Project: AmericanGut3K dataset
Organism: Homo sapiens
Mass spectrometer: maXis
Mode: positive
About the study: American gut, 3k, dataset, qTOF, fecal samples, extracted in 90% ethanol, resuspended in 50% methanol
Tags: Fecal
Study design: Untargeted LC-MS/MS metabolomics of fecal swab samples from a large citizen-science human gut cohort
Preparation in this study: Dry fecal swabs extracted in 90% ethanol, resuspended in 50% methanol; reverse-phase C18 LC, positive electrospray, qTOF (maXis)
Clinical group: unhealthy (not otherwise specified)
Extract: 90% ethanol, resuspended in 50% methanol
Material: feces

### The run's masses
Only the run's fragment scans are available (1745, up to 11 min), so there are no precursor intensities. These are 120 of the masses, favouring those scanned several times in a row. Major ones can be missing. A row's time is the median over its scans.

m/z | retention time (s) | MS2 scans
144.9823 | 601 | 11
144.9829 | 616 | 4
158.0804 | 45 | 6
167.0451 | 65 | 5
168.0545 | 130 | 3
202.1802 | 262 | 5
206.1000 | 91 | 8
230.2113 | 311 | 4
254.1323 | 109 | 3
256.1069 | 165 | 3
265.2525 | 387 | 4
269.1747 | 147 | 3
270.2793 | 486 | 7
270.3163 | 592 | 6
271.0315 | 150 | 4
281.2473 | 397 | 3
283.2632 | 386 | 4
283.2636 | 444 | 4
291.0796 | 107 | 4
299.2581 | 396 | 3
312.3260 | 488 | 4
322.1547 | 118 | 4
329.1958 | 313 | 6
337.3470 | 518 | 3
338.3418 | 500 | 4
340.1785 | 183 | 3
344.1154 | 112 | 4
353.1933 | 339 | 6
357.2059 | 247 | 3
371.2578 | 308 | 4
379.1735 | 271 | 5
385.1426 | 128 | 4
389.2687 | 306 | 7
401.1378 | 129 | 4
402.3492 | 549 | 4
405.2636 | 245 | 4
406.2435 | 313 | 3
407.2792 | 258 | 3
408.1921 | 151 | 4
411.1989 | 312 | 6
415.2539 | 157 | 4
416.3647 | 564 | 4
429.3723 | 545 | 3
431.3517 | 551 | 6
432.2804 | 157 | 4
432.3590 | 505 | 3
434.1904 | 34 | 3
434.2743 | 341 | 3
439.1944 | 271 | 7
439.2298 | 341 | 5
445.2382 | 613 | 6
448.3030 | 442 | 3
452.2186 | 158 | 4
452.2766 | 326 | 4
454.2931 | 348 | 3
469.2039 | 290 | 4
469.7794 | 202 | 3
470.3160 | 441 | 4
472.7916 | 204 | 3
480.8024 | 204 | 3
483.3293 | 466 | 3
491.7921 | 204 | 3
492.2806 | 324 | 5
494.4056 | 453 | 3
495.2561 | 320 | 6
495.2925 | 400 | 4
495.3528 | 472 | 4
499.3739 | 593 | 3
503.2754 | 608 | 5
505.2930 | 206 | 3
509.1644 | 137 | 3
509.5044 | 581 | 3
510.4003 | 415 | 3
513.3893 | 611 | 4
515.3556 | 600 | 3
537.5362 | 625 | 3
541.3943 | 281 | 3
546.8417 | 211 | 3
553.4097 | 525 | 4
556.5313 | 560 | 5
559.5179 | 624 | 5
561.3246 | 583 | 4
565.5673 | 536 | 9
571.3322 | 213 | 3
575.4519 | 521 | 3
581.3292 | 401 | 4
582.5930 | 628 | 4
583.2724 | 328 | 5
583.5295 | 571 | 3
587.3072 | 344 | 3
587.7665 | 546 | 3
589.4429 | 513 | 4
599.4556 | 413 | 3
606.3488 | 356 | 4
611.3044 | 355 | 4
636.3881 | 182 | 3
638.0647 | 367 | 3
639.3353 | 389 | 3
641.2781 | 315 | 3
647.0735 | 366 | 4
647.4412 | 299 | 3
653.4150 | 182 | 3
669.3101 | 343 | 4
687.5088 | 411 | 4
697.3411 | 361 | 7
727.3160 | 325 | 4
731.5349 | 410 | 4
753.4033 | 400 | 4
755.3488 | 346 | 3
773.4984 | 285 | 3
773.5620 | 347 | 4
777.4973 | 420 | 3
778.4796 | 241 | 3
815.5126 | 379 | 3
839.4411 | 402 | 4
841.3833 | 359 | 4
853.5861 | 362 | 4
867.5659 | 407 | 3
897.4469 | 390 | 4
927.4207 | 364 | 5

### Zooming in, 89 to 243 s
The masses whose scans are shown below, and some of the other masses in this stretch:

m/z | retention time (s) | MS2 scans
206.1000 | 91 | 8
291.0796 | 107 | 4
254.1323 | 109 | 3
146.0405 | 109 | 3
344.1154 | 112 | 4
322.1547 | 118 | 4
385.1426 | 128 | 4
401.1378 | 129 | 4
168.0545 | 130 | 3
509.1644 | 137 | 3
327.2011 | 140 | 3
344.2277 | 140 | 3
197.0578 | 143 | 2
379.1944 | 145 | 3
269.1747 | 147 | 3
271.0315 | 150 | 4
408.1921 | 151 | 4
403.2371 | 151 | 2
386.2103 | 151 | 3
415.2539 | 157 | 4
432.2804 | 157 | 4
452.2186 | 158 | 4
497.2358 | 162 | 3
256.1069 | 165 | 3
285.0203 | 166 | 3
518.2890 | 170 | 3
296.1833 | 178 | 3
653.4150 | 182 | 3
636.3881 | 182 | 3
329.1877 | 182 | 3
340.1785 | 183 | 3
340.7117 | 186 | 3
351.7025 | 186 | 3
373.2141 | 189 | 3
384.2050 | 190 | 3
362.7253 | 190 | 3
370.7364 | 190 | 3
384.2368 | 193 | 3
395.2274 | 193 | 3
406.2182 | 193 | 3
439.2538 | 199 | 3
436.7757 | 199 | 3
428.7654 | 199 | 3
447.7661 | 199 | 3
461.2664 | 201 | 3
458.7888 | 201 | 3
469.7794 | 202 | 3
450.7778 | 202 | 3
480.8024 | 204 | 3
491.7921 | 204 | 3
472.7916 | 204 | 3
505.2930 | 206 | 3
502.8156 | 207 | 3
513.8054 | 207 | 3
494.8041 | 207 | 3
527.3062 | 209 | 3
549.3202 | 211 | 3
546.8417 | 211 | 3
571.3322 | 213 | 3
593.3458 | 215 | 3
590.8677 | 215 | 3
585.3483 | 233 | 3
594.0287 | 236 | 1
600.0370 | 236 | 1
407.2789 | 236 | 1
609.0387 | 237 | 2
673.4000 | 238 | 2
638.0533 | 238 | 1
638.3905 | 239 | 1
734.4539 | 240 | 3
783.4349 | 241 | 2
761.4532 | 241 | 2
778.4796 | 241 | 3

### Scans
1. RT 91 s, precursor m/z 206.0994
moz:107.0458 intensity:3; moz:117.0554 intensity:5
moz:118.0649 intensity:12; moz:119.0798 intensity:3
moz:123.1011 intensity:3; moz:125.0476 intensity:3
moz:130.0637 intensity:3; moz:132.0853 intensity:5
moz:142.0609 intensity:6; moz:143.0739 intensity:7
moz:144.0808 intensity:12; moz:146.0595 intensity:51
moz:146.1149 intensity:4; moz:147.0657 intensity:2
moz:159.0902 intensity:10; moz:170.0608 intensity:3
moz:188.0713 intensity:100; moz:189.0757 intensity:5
Small ions: 144.0808 C10H10N+, 118.0649 C8H8N+.

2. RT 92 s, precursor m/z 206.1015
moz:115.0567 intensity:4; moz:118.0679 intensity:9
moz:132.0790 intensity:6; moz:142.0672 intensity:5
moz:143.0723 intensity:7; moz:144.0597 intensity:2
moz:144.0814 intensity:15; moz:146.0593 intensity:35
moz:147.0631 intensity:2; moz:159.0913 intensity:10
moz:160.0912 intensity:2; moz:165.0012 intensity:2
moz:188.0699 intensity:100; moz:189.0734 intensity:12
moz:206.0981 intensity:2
Small ions: 144.0814 C10H10N+.

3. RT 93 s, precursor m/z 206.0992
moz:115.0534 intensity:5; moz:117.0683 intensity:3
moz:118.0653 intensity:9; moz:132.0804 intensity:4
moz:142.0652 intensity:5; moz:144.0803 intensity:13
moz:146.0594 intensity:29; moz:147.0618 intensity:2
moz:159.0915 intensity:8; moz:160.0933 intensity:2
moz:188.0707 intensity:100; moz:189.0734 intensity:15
Small ions: 144.0803 C10H10N+, 118.0653 C8H8N+, 115.0534 C9H7+.

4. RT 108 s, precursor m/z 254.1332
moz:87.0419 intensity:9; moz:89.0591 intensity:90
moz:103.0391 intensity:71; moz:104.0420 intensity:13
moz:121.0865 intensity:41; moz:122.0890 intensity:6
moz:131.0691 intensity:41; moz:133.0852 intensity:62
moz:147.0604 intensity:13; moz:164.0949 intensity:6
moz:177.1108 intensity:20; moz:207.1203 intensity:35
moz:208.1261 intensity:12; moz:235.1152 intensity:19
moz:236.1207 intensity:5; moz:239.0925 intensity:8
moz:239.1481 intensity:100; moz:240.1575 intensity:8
Small ions: 103.0391 C4H7O3+, 89.0591 C4H9O2+.

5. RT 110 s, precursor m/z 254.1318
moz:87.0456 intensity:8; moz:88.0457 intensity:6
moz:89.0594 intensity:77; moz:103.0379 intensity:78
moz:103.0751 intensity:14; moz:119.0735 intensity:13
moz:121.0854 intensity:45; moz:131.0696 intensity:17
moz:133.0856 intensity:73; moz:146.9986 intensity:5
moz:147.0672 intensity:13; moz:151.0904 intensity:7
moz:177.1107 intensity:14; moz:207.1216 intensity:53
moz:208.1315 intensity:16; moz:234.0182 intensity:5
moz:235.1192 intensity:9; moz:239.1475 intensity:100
Small ions: 103.0379 C4H7O3+.

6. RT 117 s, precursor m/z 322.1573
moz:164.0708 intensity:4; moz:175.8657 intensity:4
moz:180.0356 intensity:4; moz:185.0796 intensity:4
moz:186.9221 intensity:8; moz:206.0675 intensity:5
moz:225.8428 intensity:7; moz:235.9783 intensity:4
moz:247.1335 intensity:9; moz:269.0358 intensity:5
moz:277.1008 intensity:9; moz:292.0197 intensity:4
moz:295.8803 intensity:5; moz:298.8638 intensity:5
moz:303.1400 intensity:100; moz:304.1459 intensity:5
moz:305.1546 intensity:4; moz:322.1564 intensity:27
Tentative composition C19H20N3O2+. A better scan would help confirm this.

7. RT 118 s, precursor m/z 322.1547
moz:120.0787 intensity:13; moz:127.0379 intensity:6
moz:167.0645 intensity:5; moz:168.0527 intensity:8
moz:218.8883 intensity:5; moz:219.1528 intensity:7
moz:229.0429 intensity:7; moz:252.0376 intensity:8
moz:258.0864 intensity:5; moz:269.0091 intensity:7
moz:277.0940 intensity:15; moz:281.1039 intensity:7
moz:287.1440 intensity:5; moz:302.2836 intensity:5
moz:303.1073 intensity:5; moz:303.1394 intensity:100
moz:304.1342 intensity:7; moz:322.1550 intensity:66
Tentative composition C19H20N3O2+. A better scan would help confirm this.

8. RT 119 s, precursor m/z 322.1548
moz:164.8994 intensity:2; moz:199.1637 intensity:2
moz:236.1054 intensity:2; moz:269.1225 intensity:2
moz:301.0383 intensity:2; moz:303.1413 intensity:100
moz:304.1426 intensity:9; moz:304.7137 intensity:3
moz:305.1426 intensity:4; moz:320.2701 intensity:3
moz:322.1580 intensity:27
Tentative composition C19H20N3O2+. A better scan would help confirm this.

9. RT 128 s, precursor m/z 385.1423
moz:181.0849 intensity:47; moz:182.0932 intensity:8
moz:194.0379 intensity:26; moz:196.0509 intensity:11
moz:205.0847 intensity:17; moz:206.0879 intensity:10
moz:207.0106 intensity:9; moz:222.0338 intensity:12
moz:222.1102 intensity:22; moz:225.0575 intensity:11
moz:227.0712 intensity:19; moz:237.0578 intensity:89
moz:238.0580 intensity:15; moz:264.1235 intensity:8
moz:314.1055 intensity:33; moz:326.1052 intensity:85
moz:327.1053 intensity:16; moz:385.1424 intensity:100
Tentative composition C17H25N2O6S+. Confidence 0.72.
Fragment ions: 385.1424: precursor; 326.1052: C15H20NO5S+ loss of C2H5NO; 314.1055: C14H20NO5S+ loss of C3H5NO; 264.1235: C14H18NO4+; 238.0580: C10H10N2O5+•; 237.0578: C12H13O3S+; 227.0712: C14H11O3+; 225.0575: C11H13O3S+; 222.0338: C11H10O3S+•; 207.0106: C10H7O3S+; 206.0879: C11H14N2S+•; 205.0847: C12H13O3+; 194.0379: C10H10O2S+•; 181.0849: C10H13O3+

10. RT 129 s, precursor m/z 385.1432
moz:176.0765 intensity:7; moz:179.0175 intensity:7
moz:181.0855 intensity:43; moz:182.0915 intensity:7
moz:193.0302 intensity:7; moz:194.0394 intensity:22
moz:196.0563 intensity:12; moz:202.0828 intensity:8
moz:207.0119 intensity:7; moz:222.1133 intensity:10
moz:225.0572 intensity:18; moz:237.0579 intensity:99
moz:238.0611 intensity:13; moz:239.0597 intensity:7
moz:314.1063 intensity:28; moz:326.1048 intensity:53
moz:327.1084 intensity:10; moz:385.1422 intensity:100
Tentative composition C17H25N2O6S+. Confidence 0.72.
Fragment ions: 385.1422: precursor; 326.1048: C15H20NO5S+ loss of C2H5NO; 314.1063: C14H20NO5S+ loss of C3H5NO; 237.0579: C12H13O3S+; 225.0572: C11H13O3S+; 222.1133: C12H16NO3+; 207.0119: C10H7O3S+; 194.0394: C10H10O2S+•; 193.0302: C10H9O2S+; 181.0855: C10H13O3+

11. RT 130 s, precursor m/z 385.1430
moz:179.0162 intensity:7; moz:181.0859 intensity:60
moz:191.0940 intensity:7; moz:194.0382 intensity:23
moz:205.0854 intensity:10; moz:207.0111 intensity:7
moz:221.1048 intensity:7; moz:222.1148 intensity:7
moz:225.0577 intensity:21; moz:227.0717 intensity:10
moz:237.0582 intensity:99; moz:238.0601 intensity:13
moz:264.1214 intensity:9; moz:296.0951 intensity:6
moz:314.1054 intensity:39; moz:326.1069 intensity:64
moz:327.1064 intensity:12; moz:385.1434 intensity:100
Ion C17H25N2O6S+, likely [M+H]+ of C17H24N2O6S; structure open. Confidence 0.70.
Fragment ions: 385.1434: precursor; 326.1069: C15H20NO5S+ loss of C2H5NO; 314.1054: C14H20NO5S+ loss of C3H5NO; 296.0951: C14H18NO4S+ loss of C3H7NO2; 264.1214: C14H18NO4+; 237.0582: C12H13O3S+; 225.0577: C11H13O3S+; 222.1148: C9H20NO3S+; 207.0111: C10H7O3S+; 205.0854: C12H13O3+; 194.0382: C10H10O2S+•; 181.0859: C10H13O3+; 179.0162: C9H7O2S+

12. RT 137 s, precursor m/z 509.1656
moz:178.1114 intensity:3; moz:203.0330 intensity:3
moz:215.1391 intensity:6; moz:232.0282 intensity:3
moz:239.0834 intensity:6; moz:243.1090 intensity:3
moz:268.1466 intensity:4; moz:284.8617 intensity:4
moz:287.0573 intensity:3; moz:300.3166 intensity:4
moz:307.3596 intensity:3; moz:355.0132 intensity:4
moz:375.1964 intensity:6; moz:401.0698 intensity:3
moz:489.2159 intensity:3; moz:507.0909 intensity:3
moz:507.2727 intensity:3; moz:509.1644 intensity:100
Tentative composition C22H30NaO12+. A better scan would help confirm this.

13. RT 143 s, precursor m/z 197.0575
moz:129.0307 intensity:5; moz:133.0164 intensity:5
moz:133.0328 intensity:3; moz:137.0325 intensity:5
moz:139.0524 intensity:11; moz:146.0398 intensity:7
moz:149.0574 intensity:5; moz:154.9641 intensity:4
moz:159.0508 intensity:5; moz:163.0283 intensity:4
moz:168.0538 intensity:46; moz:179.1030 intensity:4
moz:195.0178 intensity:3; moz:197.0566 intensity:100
Tentative composition C11H10NaO2+. This ion alone may not settle the call. Confidence 0.75.
Fragment ions: 197.0566: precursor; 168.0538: C10H9NaO+•; 129.0307: C7H6NaO+ loss of C4H4O

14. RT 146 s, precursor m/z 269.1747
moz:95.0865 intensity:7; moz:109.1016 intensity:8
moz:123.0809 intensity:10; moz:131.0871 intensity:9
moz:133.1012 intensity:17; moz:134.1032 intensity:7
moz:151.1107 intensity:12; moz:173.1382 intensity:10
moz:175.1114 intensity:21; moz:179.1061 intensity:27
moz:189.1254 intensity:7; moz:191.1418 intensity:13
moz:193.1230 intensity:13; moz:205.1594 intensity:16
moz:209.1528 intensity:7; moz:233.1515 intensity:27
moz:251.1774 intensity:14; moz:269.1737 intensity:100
Ion formula C15H25O4+; adduct and structure open.

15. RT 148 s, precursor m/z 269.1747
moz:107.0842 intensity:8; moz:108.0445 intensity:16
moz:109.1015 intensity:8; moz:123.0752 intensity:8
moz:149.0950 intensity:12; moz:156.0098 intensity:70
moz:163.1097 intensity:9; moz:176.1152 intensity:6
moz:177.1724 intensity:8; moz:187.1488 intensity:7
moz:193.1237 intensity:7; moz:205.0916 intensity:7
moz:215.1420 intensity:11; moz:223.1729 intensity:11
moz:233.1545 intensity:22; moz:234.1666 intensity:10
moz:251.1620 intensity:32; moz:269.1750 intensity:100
Ion formula C15H25O4+; adduct and structure open.

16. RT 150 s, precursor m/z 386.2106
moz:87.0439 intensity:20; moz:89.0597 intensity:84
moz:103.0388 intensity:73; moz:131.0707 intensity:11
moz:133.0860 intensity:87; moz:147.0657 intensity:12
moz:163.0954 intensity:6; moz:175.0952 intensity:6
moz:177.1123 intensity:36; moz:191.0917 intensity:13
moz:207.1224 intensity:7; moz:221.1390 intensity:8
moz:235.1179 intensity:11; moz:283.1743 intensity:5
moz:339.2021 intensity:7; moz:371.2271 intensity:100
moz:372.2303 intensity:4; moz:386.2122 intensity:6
Reads as magnesium adduct ion (MgC13H34N2O9+). Confidence 0.74.

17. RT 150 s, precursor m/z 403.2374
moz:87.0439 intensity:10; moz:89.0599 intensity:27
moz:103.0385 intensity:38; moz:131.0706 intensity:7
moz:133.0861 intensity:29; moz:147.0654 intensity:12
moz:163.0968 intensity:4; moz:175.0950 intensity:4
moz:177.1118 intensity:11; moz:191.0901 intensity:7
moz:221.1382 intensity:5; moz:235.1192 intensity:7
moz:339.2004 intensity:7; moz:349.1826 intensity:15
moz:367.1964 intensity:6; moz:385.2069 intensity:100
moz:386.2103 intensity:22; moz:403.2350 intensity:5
Reads as magnesium adduct ion (MgC14H36N4O6Na+). Confidence 0.73.

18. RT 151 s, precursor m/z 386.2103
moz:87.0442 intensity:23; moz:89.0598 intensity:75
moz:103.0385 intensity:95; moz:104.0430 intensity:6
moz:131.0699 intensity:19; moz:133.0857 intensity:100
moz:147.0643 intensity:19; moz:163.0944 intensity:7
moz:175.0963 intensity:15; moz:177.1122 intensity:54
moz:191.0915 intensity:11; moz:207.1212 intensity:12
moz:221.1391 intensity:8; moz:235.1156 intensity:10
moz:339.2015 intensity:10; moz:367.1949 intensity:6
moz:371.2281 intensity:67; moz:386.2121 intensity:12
Reads as magnesium adduct ion (MgC13H34N2O9+). Confidence 0.74.

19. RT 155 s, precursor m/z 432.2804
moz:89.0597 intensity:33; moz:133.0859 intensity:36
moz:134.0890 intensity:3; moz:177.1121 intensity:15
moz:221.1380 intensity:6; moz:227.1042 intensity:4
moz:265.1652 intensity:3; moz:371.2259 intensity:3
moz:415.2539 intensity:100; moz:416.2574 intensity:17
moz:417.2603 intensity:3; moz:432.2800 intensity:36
[M+NH4]+ of C18H38O10, probably Nonaethylene glycol, OCCOCCOCCOCCOCCOCCOCCOCCOCCO. Confidence 0.87.
Chance of each structure for C18H38O10 [M+NH4]+: 87% Nonaethylene glycol, OCCOCCOCCOCCOCCOCCOCCOCCOCCO; 13% none of these
Fragment ions: 432.2800: precursor; 415.2539: C18H39O10+ loss of NH3; 221.1380: C10H21O5+ (piece *CCOCCOCCOCCOCCO); 89.0597: C4H9O2+ (piece *CCOCCO)

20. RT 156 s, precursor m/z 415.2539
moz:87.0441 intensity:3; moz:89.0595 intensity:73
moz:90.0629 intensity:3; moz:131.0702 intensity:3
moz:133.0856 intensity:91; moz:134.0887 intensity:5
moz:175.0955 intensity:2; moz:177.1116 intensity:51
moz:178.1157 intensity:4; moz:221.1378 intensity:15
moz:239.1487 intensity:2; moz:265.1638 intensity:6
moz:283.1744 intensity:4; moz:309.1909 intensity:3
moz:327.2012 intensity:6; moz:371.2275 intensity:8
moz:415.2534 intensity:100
Appears at about the same time as scan 19, and together they fit one molecule, C18H38O10, as [M+NH4]+ there and [M+H]+ here. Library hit: Nonaethylene glycol; C18H38O10; [M+H]+; OCCOCCOCCOCCOCCOCCOCCOCCOCCO.
Fragment ions: 415.2534: precursor; 371.2275: C16H35O9+ loss of C2H4O; 327.2012: C14H31O8+ (piece *OCCOCCOCCOCCOCCOCCOCCO); 309.1909: C14H29O7+ (piece *CCOCCOCCOCCOCCOCCOCCO); 283.1744: C12H27O7+ (piece *OCCOCCOCCOCCOCCOCCO); 265.1638: C12H25O6+ (piece *CCOCCOCCOCCOCCOCCO); 239.1487: C10H23O6+ (piece *OCCOCCOCCOCCOCCO); 221.1378: C10H21O5+ (piece *CCOCCOCCOCCOCCO); 175.0955: C8H15O4+; 131.0702: C6H11O3+; 89.0595: C4H9O2+ (piece *CCOCCO); 87.0441: C4H7O2+

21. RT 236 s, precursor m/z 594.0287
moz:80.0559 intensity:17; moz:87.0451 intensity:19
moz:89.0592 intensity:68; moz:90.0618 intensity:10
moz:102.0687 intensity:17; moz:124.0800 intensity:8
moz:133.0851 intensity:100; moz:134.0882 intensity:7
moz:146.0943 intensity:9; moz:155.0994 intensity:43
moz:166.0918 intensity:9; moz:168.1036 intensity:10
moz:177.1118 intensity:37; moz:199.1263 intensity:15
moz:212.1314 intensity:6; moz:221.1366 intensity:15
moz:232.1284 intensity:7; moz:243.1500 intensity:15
Small ions: 89.0592 C4H9O2+.

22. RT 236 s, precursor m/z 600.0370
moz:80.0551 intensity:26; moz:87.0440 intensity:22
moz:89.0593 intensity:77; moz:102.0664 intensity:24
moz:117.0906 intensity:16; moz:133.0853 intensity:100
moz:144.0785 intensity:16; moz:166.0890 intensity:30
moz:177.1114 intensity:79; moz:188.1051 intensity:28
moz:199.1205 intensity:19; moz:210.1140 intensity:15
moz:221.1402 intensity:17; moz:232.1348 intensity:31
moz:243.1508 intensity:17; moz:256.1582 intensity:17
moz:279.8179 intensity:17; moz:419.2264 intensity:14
Small ions: 89.0593 C4H9O2+, 87.0440 C4H7O2+.

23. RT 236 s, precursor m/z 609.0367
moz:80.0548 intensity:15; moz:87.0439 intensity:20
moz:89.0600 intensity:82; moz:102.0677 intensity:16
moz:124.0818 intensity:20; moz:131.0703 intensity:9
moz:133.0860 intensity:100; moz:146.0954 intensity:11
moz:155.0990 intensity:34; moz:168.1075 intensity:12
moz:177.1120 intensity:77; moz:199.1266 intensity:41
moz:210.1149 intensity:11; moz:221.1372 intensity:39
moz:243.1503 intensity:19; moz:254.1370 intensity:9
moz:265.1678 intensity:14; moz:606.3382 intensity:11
Small ions: 146.0954 C10H12N+, 131.0703 C6H11O3+, 89.0600 C4H9O2+, 87.0439 C4H7O2+.

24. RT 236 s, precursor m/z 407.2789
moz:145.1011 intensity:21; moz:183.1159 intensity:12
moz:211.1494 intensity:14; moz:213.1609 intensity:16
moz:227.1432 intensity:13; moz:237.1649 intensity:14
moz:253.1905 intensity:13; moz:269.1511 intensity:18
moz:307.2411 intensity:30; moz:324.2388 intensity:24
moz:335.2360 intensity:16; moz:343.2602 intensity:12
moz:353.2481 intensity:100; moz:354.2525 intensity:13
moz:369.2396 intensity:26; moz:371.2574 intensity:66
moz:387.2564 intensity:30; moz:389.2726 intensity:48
Tentatively 3-alpha-7-beta-12-keto, CC(CCC(=O)O)C1CCC2C3C(O)CC4CC(O)CCC4(C)C3CC(=O)C12C (C24H38O5, [M+H]+).

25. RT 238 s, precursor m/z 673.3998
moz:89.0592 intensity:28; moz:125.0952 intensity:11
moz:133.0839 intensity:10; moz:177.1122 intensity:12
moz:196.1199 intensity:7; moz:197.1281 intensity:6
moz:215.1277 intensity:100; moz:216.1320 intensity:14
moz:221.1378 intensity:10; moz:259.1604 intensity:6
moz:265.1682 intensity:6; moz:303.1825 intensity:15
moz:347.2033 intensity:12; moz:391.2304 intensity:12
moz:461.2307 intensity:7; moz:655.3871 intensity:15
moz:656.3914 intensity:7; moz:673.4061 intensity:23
Tentative composition C31H61O15+. Confidence 0.61.
Fragment ions: 673.4061: precursor; 655.3871: C31H59O14+ loss of H2O; 391.2304: C19H35O8+; 221.1378: C10H21O5+; 215.1277: C11H19O4+; 125.0952: C8H13O+; 89.0592: C4H9O2+

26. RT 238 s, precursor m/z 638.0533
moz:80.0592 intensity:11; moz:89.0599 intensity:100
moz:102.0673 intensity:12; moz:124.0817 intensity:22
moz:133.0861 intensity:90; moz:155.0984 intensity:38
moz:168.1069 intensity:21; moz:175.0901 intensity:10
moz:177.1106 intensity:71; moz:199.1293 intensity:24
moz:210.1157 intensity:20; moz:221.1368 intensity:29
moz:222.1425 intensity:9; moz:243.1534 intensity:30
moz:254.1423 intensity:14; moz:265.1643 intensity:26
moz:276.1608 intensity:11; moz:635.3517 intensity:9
Small ions: 89.0599 C4H9O2+.

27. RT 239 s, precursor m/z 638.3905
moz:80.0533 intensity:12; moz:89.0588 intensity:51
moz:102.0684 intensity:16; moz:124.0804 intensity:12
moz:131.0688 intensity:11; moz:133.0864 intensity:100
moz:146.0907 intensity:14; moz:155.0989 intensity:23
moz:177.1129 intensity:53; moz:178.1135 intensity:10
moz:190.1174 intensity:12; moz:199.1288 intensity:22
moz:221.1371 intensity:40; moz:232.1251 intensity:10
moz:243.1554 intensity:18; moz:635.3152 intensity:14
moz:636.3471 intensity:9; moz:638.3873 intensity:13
Small ions: 89.0588 C4H9O2+.

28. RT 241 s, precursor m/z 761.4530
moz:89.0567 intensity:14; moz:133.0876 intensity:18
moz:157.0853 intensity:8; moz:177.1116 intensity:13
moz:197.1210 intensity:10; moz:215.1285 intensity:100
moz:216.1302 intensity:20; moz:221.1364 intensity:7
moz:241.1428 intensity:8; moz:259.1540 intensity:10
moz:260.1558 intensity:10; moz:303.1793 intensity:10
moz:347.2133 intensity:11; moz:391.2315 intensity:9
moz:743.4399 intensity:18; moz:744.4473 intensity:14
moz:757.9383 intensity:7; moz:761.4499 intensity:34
Ion C35H69O17+, likely [M+H]+ of C35H68O17; structure open. A better scan would help confirm this. Confidence 0.87.
Chance of each structure for C35H68O17 [M+H]+: 15% O=C(O)CCCCCCCC(=O)OCCOCCOCCOCCOCCOCCOCCOCCOCCOCCOCCOCCOCCO (in silico); 85% none of these
Fragment ions: 761.4499: precursor; 743.4399: C35H67O16+ loss of H2O; 391.2315: C19H35O8+; 303.1793: C15H27O6+; 259.1540: C13H23O5+; 241.1428: C13H21O4+; 215.1285: C11H19O4+; 157.0853: C8H13O3+

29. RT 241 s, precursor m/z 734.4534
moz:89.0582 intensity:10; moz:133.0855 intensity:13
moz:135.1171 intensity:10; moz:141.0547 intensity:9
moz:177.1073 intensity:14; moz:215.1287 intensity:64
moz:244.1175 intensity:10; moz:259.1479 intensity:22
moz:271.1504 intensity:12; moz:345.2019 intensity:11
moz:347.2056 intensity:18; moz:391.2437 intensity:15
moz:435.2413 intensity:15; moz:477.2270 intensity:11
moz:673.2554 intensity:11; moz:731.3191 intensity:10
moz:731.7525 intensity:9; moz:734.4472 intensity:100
Ion formula C33H68NO16+; adduct and structure open. A better scan would help confirm this.

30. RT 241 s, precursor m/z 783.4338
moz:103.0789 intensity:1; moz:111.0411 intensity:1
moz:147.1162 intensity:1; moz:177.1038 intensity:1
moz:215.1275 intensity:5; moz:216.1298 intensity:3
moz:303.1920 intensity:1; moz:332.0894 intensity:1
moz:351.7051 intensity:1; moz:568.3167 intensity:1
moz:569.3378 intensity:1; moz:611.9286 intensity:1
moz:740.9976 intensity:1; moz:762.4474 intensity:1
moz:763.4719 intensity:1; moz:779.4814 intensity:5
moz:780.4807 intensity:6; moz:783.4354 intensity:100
Elutes with scan 28, and together they fit one molecule, C35H68O17, as [M+H]+ there and [M+Na]+ here. The ion is then C35H68NaO17+.

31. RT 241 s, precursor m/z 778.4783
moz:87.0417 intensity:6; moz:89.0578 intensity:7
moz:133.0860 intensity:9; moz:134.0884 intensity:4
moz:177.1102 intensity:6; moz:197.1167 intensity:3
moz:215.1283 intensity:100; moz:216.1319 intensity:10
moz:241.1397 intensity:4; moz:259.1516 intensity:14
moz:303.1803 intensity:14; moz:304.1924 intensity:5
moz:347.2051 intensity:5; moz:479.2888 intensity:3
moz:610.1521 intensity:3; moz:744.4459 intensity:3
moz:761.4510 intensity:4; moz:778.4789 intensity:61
Appears at about the same time as scan 28, and the two masses fit one molecule, C35H68O17, as [M+H]+ there and [M+NH4]+ here. So this ion is probably C35H72NO17+.
Chance of each structure for C35H68O17 [M+NH4]+: 18% O=C(O)CCCCCCCC(=O)OCCOCCOCCOCCOCCOCCOCCOCCOCCOCCOCCOCCOCCO (in silico); 82% none of these
Fragment ions: 778.4789: precursor; 347.2051: C17H31O7+; 303.1803: C15H27O6+; 215.1283: C11H19O4+

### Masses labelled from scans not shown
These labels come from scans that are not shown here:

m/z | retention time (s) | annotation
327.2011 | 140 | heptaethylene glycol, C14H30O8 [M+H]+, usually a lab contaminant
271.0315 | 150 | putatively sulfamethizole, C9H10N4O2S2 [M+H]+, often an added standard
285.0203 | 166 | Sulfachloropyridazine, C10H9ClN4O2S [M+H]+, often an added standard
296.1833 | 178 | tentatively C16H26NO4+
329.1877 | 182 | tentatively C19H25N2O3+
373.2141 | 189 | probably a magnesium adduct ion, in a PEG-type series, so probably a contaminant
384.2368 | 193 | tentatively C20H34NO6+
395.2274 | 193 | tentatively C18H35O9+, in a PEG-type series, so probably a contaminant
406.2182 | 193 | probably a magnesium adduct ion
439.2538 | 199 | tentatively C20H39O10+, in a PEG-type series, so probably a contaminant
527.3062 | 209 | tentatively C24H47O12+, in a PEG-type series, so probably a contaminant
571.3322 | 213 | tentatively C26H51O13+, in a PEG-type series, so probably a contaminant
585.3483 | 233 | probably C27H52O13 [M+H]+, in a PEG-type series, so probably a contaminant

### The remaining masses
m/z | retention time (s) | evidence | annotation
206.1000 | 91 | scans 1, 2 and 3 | no label
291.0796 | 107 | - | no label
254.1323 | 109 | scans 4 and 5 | no label
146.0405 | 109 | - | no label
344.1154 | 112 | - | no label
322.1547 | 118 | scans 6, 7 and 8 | tentatively C19H20N3O2+
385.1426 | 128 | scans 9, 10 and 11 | probably C17H24N2O6S [M+H]+
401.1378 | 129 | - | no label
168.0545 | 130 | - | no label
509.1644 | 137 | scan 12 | tentatively C22H30NaO12+
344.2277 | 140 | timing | probably [M+NH4]+ of the molecule that gives 327.2011 (heptaethylene glycol), usually a lab contaminant
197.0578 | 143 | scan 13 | tentatively C11H10NaO2+
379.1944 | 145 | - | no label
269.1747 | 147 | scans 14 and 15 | probably C15H25O4+
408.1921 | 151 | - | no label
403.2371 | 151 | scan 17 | probably a magnesium adduct ion, in a PEG-type series, so probably a contaminant
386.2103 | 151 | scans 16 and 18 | probably a magnesium adduct ion
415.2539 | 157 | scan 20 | putatively Nonaethylene glycol, C18H38O10 [M+H]+, usually a lab contaminant
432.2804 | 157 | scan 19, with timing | probably [M+NH4]+ of the molecule that gives 415.2539 (putatively Nonaethylene glycol), usually a lab contaminant
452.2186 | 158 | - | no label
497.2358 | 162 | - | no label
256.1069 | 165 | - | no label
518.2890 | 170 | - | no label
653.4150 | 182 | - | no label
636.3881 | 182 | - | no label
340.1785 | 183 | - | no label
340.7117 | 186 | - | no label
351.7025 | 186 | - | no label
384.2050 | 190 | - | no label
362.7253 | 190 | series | likely a PEG-type polymer or detergent, one of a series with steps of C2H4O
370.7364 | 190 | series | likely a PEG-type polymer or detergent, one of a series with steps of C2H4O
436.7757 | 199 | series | likely a PEG-type polymer or detergent, one of a series with steps of C2H4O
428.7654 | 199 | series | likely a PEG-type polymer or detergent, one of a series with steps of C2H4O
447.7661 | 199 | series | likely a PEG-type polymer or detergent, one of a series with steps of C2H4O
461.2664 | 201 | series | likely a PEG-type polymer or detergent, one of a series with steps of C2H4O
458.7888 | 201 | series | likely a PEG-type polymer or detergent, one of a series with steps of C2H4O
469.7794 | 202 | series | likely a PEG-type polymer or detergent, one of a series with steps of C2H4O
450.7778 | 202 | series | likely a PEG-type polymer or detergent, one of a series with steps of C2H4O
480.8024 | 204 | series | likely a PEG-type polymer or detergent, one of a series with steps of C2H4O
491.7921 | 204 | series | likely a PEG-type polymer or detergent, one of a series with steps of C2H4O
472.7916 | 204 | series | likely a PEG-type polymer or detergent, one of a series with steps of C2H4O
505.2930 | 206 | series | likely a PEG-type polymer or detergent, one of a series with steps of C2H4O
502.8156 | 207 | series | likely a PEG-type polymer or detergent, one of a series with steps of C2H4O
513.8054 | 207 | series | likely a PEG-type polymer or detergent, one of a series with steps of C2H4O
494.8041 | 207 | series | likely a PEG-type polymer or detergent, one of a series with steps of C2H4O
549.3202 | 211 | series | likely a PEG-type polymer or detergent, one of a series with steps of C2H4O
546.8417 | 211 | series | likely a PEG-type polymer or detergent, one of a series with steps of C2H4O
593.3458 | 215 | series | likely a PEG-type polymer or detergent, one of a series with steps of C2H4O
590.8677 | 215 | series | likely a PEG-type polymer or detergent, one of a series with steps of C2H4O
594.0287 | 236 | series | likely a PEG-type polymer or detergent, one of a series with steps of C2H4O
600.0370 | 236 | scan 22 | no label
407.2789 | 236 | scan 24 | tentatively 3-alpha-7-beta-12-keto, C24H38O5 [M+H]+
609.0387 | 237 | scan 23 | no label
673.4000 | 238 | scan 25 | tentatively C31H61O15+, in a PEG-type series, so probably a contaminant
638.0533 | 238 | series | likely a PEG-type polymer or detergent, one of a series with steps of C2H4O
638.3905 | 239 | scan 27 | no label
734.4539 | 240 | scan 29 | probably C33H68NO16+, in a PEG-type series, so probably a contaminant
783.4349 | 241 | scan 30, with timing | probably [M+Na]+ of the molecule that gives 761.4532 (C35H68O17), in a PEG-type series, so probably a contaminant
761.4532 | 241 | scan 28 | probably C35H68O17 [M+H]+, in a PEG-type series, so probably a contaminant
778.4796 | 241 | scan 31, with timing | probably [M+NH4]+ of the molecule that gives 761.4532 (C35H68O17), in a PEG-type series, so probably a contaminant

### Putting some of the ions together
- At 140 s, 2 masses probably come from one molecule, heptaethylene glycol (C14H30O8), usually a lab contaminant: 327.2011 [M+H]+ and 344.2277 [M+NH4]+.
- At 157 s, 2 masses probably come from one molecule, putatively Nonaethylene glycol (C18H38O10), usually a lab contaminant: 415.2539 [M+H]+ and 432.2804 [M+NH4]+.
- At 241 s, 3 masses probably come from one molecule, C35H68O17, in a PEG-type series, so probably a contaminant: 761.4532 [M+H]+, 783.4349 [M+Na]+ and 778.4796 [M+NH4]+.